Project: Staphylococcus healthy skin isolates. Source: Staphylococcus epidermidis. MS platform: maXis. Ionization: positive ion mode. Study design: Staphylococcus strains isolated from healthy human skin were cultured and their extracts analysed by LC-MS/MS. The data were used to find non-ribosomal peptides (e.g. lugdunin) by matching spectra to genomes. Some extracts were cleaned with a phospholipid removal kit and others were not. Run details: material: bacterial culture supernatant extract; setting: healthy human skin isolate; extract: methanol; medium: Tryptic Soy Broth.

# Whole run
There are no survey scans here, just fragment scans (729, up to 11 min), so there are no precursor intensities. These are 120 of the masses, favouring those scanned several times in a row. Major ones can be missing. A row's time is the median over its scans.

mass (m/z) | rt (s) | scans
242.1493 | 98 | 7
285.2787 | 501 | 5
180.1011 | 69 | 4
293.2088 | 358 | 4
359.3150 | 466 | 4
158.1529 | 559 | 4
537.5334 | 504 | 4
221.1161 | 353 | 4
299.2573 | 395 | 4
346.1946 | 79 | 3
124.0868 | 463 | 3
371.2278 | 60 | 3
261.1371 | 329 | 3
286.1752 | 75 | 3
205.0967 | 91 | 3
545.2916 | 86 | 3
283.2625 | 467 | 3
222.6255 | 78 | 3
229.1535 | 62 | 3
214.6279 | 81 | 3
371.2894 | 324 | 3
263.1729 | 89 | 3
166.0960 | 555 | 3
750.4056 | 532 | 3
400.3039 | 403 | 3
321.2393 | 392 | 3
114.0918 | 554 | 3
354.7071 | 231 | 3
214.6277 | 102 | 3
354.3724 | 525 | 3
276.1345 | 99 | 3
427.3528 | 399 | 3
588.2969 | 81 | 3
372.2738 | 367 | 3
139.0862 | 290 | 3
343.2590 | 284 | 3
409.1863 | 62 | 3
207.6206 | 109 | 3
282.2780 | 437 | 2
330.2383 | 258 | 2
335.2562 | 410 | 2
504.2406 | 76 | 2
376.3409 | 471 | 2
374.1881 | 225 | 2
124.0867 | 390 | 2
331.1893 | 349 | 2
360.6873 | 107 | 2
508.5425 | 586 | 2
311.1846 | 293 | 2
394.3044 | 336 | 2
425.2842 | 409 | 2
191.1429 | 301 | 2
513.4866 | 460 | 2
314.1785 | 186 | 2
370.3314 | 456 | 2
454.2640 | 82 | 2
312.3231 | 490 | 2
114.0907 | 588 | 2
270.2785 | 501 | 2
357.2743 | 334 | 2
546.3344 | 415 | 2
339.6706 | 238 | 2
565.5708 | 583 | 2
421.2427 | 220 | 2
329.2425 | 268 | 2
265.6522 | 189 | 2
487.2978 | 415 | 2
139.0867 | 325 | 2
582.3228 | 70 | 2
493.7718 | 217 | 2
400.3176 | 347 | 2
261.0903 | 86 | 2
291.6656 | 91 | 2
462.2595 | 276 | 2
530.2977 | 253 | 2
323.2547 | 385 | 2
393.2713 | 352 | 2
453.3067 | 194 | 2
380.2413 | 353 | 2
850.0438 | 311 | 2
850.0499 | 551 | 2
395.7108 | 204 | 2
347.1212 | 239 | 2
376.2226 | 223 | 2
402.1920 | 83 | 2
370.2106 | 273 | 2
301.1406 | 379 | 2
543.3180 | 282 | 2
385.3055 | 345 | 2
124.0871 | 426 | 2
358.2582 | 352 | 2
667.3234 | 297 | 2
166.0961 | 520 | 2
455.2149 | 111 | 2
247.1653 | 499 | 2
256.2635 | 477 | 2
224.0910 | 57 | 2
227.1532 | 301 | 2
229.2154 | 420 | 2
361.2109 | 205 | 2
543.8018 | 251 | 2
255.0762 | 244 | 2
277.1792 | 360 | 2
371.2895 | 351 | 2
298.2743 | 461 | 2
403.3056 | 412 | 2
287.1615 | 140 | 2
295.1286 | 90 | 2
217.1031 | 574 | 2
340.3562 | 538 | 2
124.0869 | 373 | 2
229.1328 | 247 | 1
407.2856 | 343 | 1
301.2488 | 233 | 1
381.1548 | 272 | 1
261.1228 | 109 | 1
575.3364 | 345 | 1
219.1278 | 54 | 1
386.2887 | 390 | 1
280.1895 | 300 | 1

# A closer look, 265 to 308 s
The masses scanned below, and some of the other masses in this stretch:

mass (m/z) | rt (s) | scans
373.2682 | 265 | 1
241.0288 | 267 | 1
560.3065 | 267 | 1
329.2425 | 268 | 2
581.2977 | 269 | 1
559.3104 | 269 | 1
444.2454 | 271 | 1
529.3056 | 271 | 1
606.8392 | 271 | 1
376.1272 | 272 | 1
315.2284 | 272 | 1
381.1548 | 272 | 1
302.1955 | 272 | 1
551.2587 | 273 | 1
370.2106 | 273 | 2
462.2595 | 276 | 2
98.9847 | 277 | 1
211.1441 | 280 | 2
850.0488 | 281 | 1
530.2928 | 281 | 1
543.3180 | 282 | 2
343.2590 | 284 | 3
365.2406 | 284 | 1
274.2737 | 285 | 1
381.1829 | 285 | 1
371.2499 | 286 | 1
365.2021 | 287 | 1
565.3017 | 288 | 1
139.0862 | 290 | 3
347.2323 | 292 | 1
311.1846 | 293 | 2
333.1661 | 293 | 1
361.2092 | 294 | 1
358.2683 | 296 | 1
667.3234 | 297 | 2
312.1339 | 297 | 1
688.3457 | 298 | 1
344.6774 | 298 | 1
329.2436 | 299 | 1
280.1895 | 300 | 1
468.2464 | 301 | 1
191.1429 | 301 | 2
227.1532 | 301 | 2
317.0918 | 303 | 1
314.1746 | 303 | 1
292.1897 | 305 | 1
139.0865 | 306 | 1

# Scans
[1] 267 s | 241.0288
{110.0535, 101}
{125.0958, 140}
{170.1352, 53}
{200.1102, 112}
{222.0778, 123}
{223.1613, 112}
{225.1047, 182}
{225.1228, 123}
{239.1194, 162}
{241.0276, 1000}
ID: Tentative composition C12H10NaO2S+. Another ion of the same compound would help confirm this.

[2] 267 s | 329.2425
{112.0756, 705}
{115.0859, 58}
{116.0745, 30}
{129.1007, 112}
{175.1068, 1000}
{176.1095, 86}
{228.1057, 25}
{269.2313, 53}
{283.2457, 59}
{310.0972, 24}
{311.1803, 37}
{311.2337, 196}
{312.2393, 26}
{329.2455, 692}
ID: Likely formula C17H32N2O4 ([M+H]+, ion C17H33N2O4+).
Chance of each structure for C17H32N2O4 [M+H]+: CCCCCCCCCC(=O)NC(CCCNC(C)=O)C(=O)O (in silico) 0.13; CCCCCCCCCC(=O)NCCCC(NC(C)=O)C(=O)O (in silico) 0.10; none of these 0.77
Annotated peaks: 112.0756: C6H10NO+; 115.0859: C5H11N2O+; 129.1007: C6H13N2O+; 175.1068: C7H15N2O3+; 311.2337: C17H31N2O3+; 329.2455: precursor

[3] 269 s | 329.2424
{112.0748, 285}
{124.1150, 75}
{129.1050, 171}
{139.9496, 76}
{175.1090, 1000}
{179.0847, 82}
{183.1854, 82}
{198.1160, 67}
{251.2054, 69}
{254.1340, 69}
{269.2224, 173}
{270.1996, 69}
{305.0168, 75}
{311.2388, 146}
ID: Mass differences fit C2H4O2 to 269.2224. Formula candidates: C17H33N2O4+ 0.09. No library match.

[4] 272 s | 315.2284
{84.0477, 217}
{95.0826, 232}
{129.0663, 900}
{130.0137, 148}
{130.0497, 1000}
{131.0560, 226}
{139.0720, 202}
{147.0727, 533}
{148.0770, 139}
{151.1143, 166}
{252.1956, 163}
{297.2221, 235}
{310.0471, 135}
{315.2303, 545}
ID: Likely formula C16H30N2O4 ([M+H]+, ion C16H31N2O4+).
Chance of each structure for C16H30N2O4 [M+H]+: 5-amino-5-oxo-2-(undecanoylamino)pentanoic acid, CCCCCCCCCCC(=O)NC(CCC(N)=O)C(=O)O 0.39; none of these 0.61
Annotated peaks: 129.0663: C5H9N2O2+; 130.0137: C4H4NO4+; 130.0497: C5H8NO3+; 139.0720: C3H11N2O4+; 252.1956: C15H26NO2+; 315.2303: precursor

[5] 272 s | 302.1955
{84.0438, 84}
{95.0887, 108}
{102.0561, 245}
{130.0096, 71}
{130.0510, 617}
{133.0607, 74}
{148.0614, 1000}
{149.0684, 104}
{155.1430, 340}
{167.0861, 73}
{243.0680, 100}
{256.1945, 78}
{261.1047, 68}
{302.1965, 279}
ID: Likely Glu-C10:0, CCCCCCCCCC(=O)NC(CCC(=O)O)C(=O)O (C15H27NO5, [M+H]+).
Chance of each structure for C15H27NO5 [M+H]+: Glu-C10:0, CCCCCCCCCC(=O)NC(CCC(=O)O)C(=O)O 0.75; none of these 0.25
Annotated peaks: 84.0438: C4H6NO+; 102.0561: C4H8NO2+; 130.0510: C5H8NO3+; 148.0614: C5H10NO4+ from *NC(CCC(=O)O)C(=O)O; 155.1430: C10H19O+ from *C(=O)CCCCCCCCC; 302.1965: precursor

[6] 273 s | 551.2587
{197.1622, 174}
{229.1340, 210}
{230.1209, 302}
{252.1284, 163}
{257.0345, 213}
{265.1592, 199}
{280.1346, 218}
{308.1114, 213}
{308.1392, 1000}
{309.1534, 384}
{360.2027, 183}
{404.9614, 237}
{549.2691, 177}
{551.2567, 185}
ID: Likely formula C28H34N6O6 ([M+H]+, ion C28H35N6O6+). This scan alone may not settle the call.
Annotated peaks: 229.1340: C14H17N2O+; 252.1284: C7H18N5O5+; 280.1346: C18H18NO2+; 308.1392: C18H18N3O2+; 551.2567: precursor

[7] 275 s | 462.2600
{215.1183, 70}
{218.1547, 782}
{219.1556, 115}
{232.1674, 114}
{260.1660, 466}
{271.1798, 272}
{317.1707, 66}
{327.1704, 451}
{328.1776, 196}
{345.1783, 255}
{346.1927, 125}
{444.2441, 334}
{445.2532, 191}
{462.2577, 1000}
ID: Formula candidates: C24H36N3O6+ 0.39. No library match.

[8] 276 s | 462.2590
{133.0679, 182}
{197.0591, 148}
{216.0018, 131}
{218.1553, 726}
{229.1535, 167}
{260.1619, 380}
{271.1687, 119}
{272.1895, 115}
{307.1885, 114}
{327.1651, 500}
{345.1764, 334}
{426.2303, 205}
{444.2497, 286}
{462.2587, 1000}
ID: Mass differences fit H2O to 444.2497. Formula candidates: C24H36N3O6+ 0.58. Top candidate: [M+H]+ of C24H35N3O6. Under C24H36N3O6+: assigned product ions: 444.2497 C24H34N3O5+, 345.1764 C19H25N2O4+, 271.1687 C18H23O2+, 229.1535 C11H21N2O3+, 218.1553 C14H20NO+, 197.0591 C13H9O2+. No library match.

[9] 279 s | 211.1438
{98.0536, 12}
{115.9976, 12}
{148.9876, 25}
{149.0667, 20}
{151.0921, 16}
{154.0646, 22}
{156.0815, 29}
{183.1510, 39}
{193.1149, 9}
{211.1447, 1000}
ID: Ion formula C11H19N2O2+; adduct and structure open. This scan alone may not settle the call.

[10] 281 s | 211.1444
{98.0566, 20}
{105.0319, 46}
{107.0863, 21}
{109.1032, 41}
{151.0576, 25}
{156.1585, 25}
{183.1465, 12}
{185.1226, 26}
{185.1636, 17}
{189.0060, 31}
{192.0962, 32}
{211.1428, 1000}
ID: Ion formula C11H19N2O2+; adduct and structure open. This scan alone may not settle the call.

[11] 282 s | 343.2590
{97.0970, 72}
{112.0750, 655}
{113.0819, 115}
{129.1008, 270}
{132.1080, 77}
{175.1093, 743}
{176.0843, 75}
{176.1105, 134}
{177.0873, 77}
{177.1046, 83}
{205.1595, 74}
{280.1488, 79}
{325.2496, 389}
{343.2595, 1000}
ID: Tentative composition C18H35N2O4+. This scan alone may not settle the call.
Annotated peaks: 112.0750: C6H10NO+; 129.1008: C6H13N2O+; 175.1093: C7H15N2O3+; 177.0873: C6H13N2O4+; 325.2496: C18H33N2O3+; 343.2595: precursor

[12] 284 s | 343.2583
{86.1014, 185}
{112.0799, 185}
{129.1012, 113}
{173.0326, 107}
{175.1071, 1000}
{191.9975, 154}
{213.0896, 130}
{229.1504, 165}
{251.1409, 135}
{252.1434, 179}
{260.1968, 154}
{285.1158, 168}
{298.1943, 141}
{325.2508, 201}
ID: Tentative composition C18H35N2O4+. This scan alone may not settle the call.

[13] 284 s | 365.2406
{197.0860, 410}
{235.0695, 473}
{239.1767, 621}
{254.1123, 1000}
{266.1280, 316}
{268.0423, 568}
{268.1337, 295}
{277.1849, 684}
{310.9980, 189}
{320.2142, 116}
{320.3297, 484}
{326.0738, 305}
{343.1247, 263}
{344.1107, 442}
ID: Tentative composition C18H34N2NaO4+. Another ion of the same compound would help confirm this.

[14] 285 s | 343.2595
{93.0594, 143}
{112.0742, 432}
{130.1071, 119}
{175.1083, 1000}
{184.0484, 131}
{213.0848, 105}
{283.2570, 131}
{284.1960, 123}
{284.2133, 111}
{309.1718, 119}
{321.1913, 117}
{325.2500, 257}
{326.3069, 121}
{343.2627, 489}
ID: Tentative composition C18H35N2O4+. This scan alone may not settle the call.
Annotated peaks: 112.0742: C6H10NO+; 175.1083: C7H15N2O3+; 325.2500: C18H33N2O3+; 343.2627: precursor

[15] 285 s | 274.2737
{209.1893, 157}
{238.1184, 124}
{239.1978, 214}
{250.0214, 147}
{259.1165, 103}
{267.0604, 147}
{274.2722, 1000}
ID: Tentative composition C16H36NO2+. This scan alone may not settle the call.

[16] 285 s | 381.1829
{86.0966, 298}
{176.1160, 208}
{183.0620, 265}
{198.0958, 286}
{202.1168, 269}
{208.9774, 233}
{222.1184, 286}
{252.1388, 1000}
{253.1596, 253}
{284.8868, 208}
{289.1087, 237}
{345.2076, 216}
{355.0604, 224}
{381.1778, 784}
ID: Mass differences fit HCl to 345.2076, C5H7NO3 to 252.1388. Low-mass fragments fit 86.0966 C5H12N+. Often a marker: 86.0966 (leucine or isoleucine immonium); isomers are possible. No formula scored well. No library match.

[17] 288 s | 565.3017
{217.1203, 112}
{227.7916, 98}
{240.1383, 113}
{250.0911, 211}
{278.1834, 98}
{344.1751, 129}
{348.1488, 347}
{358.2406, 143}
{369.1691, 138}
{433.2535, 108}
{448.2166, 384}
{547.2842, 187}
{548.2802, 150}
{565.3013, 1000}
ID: Mass differences fit NH3 to 548.2802. No formula scored well. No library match.

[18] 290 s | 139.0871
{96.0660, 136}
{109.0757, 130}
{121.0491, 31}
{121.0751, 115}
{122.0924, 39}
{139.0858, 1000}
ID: Likely formula C7H10N2O ([M+H]+, ion C7H11N2O+).
Annotated peaks: 109.0757: C6H9N2+; 121.0751: C7H9N2+; 139.0858: precursor

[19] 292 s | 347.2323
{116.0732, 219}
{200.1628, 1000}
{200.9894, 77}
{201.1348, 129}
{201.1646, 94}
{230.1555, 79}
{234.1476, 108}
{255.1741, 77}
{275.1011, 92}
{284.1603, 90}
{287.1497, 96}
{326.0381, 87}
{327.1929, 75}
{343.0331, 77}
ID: Formula candidates: C20H31N2O3+ 0.15. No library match.

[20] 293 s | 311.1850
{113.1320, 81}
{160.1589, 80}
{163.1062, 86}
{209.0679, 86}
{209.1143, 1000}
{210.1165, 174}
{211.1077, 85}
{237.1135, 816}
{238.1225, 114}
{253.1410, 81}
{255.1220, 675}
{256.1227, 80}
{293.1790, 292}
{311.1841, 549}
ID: Tentative composition C17H27O5+. This scan alone may not settle the call.

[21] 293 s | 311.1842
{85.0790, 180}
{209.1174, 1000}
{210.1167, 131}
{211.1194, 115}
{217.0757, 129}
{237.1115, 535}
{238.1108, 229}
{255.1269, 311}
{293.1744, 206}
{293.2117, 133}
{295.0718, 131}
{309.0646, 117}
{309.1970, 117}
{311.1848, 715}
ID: Likely formula C17H26O5 ([M+H]+, ion C17H27O5+). This scan alone may not settle the call.
Annotated peaks: 209.1174: C12H17O3+; 237.1115: C13H17O4+; 293.1744: C17H25O4+; 311.1848: precursor

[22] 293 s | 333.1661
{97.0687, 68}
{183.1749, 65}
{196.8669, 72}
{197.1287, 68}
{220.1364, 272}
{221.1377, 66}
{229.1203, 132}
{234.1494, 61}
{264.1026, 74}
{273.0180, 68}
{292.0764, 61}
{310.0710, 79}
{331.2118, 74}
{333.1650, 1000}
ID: Elutes with scan 21, and the two masses fit one molecule, C17H26O5, as [M+H]+ there and [M+Na]+ here. That would make the ion C17H26NaO5+.

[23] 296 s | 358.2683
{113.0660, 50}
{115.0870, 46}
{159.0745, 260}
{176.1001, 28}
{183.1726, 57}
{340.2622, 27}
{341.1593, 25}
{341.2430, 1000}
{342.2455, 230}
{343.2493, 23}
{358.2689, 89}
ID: Tentatively Citrulline-C12:0, CCCCCCCCCCCC(=O)NC(CCCNC(N)=O)C(=O)O or a related isomer (C18H35N3O4, [M+H]+). The candidate was generated in silico.
Annotated peaks: 115.0870: C5H11N2O+; 159.0745: C6H11N2O3+; 341.2430: C18H33N2O4+; 358.2689: precursor

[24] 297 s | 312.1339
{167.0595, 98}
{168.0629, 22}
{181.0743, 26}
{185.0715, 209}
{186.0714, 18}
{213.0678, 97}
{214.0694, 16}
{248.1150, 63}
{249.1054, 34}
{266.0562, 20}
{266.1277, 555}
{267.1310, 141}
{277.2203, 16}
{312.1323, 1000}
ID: [M+H]+ of C17H17N3O3; best candidate, uncertain: CC(C)C(NC(=O)c1cc2c(cn1)[nH]c1ccccc12)C(=O)O.
Chance of each structure for C17H17N3O3 [M+H]+: CC(C)C(NC(=O)c1cc2c(cn1)[nH]c1ccccc12)C(=O)O 0.55; CC(C)C(NC(=O)c1nccc2c1[nH]c1ccccc12)C(=O)O (in silico) 0.05; none of these 0.40
Annotated peaks: 167.0595: C11H7N2+; 181.0743: C12H9N2+; 185.0715: C11H9N2O+; 213.0678: C12H9N2O2+; 266.1277: C16H16N3O+; 312.1323: precursor

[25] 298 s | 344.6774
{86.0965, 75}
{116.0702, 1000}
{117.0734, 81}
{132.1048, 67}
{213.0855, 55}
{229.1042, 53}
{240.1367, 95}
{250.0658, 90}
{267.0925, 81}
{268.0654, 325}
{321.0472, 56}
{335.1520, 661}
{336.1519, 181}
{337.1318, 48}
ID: Low-mass fragments fit 116.0702 C5H10NO2+, 86.0965 C5H12N+. No formula scored well. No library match.

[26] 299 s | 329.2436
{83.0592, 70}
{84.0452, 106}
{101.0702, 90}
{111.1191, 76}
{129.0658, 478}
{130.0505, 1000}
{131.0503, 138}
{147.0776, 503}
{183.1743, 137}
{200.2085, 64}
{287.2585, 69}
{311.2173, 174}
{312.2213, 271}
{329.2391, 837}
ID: [M+H]+ of C17H32N2O4; probably 5-amino-2-(dodecanoylamino)-5-oxopentanoic acid, CCCCCCCCCCCC(=O)NC(CCC(N)=O)C(=O)O or a near isomer.
Chance of each structure for C17H32N2O4 [M+H]+: 5-amino-2-(dodecanoylamino)-5-oxopentanoic acid, CCCCCCCCCCCC(=O)NC(CCC(N)=O)C(=O)O 0.34; 5-amino-4-(dodecanoylamino)-5-oxopentanoic acid, CCCCCCCCCCCC(=O)NC(CCC(=O)O)C(N)=O 0.13; none of these 0.53
Annotated peaks: 83.0592: C4H7N2+; 84.0452: C4H6NO+; 101.0702: C4H9N2O+; 129.0658: C5H9N2O2+; 130.0505: C5H8NO3+; 131.0503: C9H7O+; 147.0776: C5H11N2O3+; 183.1743: C12H23O+; 329.2391: precursor

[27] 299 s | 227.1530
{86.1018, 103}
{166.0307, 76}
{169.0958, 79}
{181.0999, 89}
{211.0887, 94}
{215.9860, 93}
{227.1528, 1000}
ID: Tentative composition C15H19N2+. This scan alone may not settle the call.

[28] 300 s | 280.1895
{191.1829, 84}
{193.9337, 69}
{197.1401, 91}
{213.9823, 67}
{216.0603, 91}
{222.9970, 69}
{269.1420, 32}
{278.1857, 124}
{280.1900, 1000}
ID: Tentative composition C14H27NNaO3+. Another ion of the same compound would help confirm this.

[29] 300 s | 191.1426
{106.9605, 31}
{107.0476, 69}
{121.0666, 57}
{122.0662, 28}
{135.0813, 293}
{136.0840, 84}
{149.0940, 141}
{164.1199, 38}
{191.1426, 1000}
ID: Ion formula C13H19O+; adduct and structure open.
Annotated peaks: 107.0476: C7H7O+; 135.0813: C9H11O+; 149.0940: C10H13O+; 191.1426: precursor

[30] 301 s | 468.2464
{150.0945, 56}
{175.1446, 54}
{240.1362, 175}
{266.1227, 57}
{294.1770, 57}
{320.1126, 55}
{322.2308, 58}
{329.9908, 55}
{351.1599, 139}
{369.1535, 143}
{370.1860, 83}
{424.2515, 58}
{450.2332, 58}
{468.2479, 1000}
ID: Mass differences fit H2O to 450.2332. No formula scored well. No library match.

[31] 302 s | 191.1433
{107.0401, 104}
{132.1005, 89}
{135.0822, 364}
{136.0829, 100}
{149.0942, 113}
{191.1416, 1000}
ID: Ion formula C13H19O+; adduct and structure open. This scan alone may not settle the call.
Annotated peaks: 135.0822: C9H11O+; 149.0942: C10H13O+; 191.1416: precursor

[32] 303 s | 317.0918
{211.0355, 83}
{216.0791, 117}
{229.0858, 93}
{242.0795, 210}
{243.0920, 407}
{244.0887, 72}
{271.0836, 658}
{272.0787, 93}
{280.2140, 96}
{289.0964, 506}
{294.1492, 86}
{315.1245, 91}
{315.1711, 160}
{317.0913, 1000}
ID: Tentative composition C19H13N2O3+.
Annotated peaks: 216.0791: C16H10N+; 243.0920: C17H11N2+; 271.0836: C18H11N2O+; 289.0964: C18H13N2O2+; 317.0913: precursor

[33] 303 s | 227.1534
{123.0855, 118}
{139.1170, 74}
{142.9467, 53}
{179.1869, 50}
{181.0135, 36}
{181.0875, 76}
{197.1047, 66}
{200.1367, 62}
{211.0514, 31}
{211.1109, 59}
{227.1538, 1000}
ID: Tentative composition C15H19N2+. This scan alone may not settle the call.

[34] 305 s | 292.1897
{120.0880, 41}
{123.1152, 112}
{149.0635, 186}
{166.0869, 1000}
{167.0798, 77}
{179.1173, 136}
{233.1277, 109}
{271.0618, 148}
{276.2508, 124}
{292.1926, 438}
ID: Likely formula C17H25NO3 ([M+H]+, ion C17H26NO3+). This scan alone may not settle the call.
Chance of each structure for C17H25NO3 [M+H]+: Phe-C8:0, CCCCCCCC(=O)NC(Cc1ccccc1)C(=O)O 0.23; CC(C)CCCCC(=O)NC(Cc1ccccc1)C(=O)O (in silico) 0.05; CCC(C)CCCC(=O)NC(Cc1ccccc1)C(=O)O (in silico) 0.03; none of these 0.69
Annotated peaks: 123.1152: C9H15+; 166.0869: C9H12NO2+; 292.1926: precursor

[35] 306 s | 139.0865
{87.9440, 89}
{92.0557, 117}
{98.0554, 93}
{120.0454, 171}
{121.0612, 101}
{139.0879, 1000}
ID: Tentative composition C7H11N2O+. This scan alone may not settle the call.

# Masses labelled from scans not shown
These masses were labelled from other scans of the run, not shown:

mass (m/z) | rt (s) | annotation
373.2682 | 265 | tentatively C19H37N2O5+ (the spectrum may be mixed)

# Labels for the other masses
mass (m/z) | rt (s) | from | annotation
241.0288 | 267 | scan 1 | tentatively C12H10NaO2S+
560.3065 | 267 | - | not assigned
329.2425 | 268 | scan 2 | probably C17H32N2O4 [M+H]+
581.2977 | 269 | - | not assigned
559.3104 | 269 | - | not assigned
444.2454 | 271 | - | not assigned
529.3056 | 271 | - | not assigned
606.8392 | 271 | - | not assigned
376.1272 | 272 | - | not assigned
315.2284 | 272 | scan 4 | probably C16H30N2O4 [M+H]+
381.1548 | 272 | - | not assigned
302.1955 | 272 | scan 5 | likely Glu-C10:0, C15H27NO5 [M+H]+
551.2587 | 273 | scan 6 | probably C28H34N6O6 [M+H]+
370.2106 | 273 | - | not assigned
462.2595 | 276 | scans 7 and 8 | not assigned
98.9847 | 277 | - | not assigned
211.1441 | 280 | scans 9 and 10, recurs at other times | probably C11H19N2O2+ (perhaps background, or a peak's tail)
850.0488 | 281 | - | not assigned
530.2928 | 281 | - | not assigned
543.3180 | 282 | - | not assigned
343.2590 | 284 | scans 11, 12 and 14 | tentatively C18H35N2O4+
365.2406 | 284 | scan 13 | tentatively C18H34N2NaO4+
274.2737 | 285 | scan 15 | tentatively C16H36NO2+
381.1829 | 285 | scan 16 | not assigned
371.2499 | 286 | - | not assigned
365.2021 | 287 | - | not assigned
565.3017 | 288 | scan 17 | not assigned
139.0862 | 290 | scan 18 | probably C7H10N2O [M+H]+
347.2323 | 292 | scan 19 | not assigned
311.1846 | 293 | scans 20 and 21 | probably C17H26O5 [M+H]+
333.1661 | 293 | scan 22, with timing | probably [M+Na]+ of the molecule that gives 311.1846 (C17H26O5)
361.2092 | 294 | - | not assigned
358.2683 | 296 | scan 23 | tentatively Citrulline-C12:0 or an isomer, C18H35N3O4 [M+H]+
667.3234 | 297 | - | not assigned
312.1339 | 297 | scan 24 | tentatively CC(C)C(NC(=O)c1cc2c(cn1)[nH]c1ccccc12)C(=O)O, C17H17N3O3 [M+H]+
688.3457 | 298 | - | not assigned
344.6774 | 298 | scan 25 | not assigned
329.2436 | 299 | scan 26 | likely 5-amino-2-(dodecanoylamino)-5-oxopentanoic acid or an isomer, C17H32N2O4 [M+H]+
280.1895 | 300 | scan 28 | tentatively C14H27NNaO3+
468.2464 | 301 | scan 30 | not assigned
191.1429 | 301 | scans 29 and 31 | C13H19O+
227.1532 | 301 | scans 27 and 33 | tentatively C15H19N2+
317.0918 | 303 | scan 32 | tentatively C19H13N2O3+
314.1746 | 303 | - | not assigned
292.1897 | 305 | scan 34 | probably C17H25NO3 [M+H]+
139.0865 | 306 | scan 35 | tentatively C7H11N2O+

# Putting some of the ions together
- At 293 s, 2 masses probably come from one molecule, C17H26O5: 311.1846 [M+H]+ and 333.1661 [M+Na]+.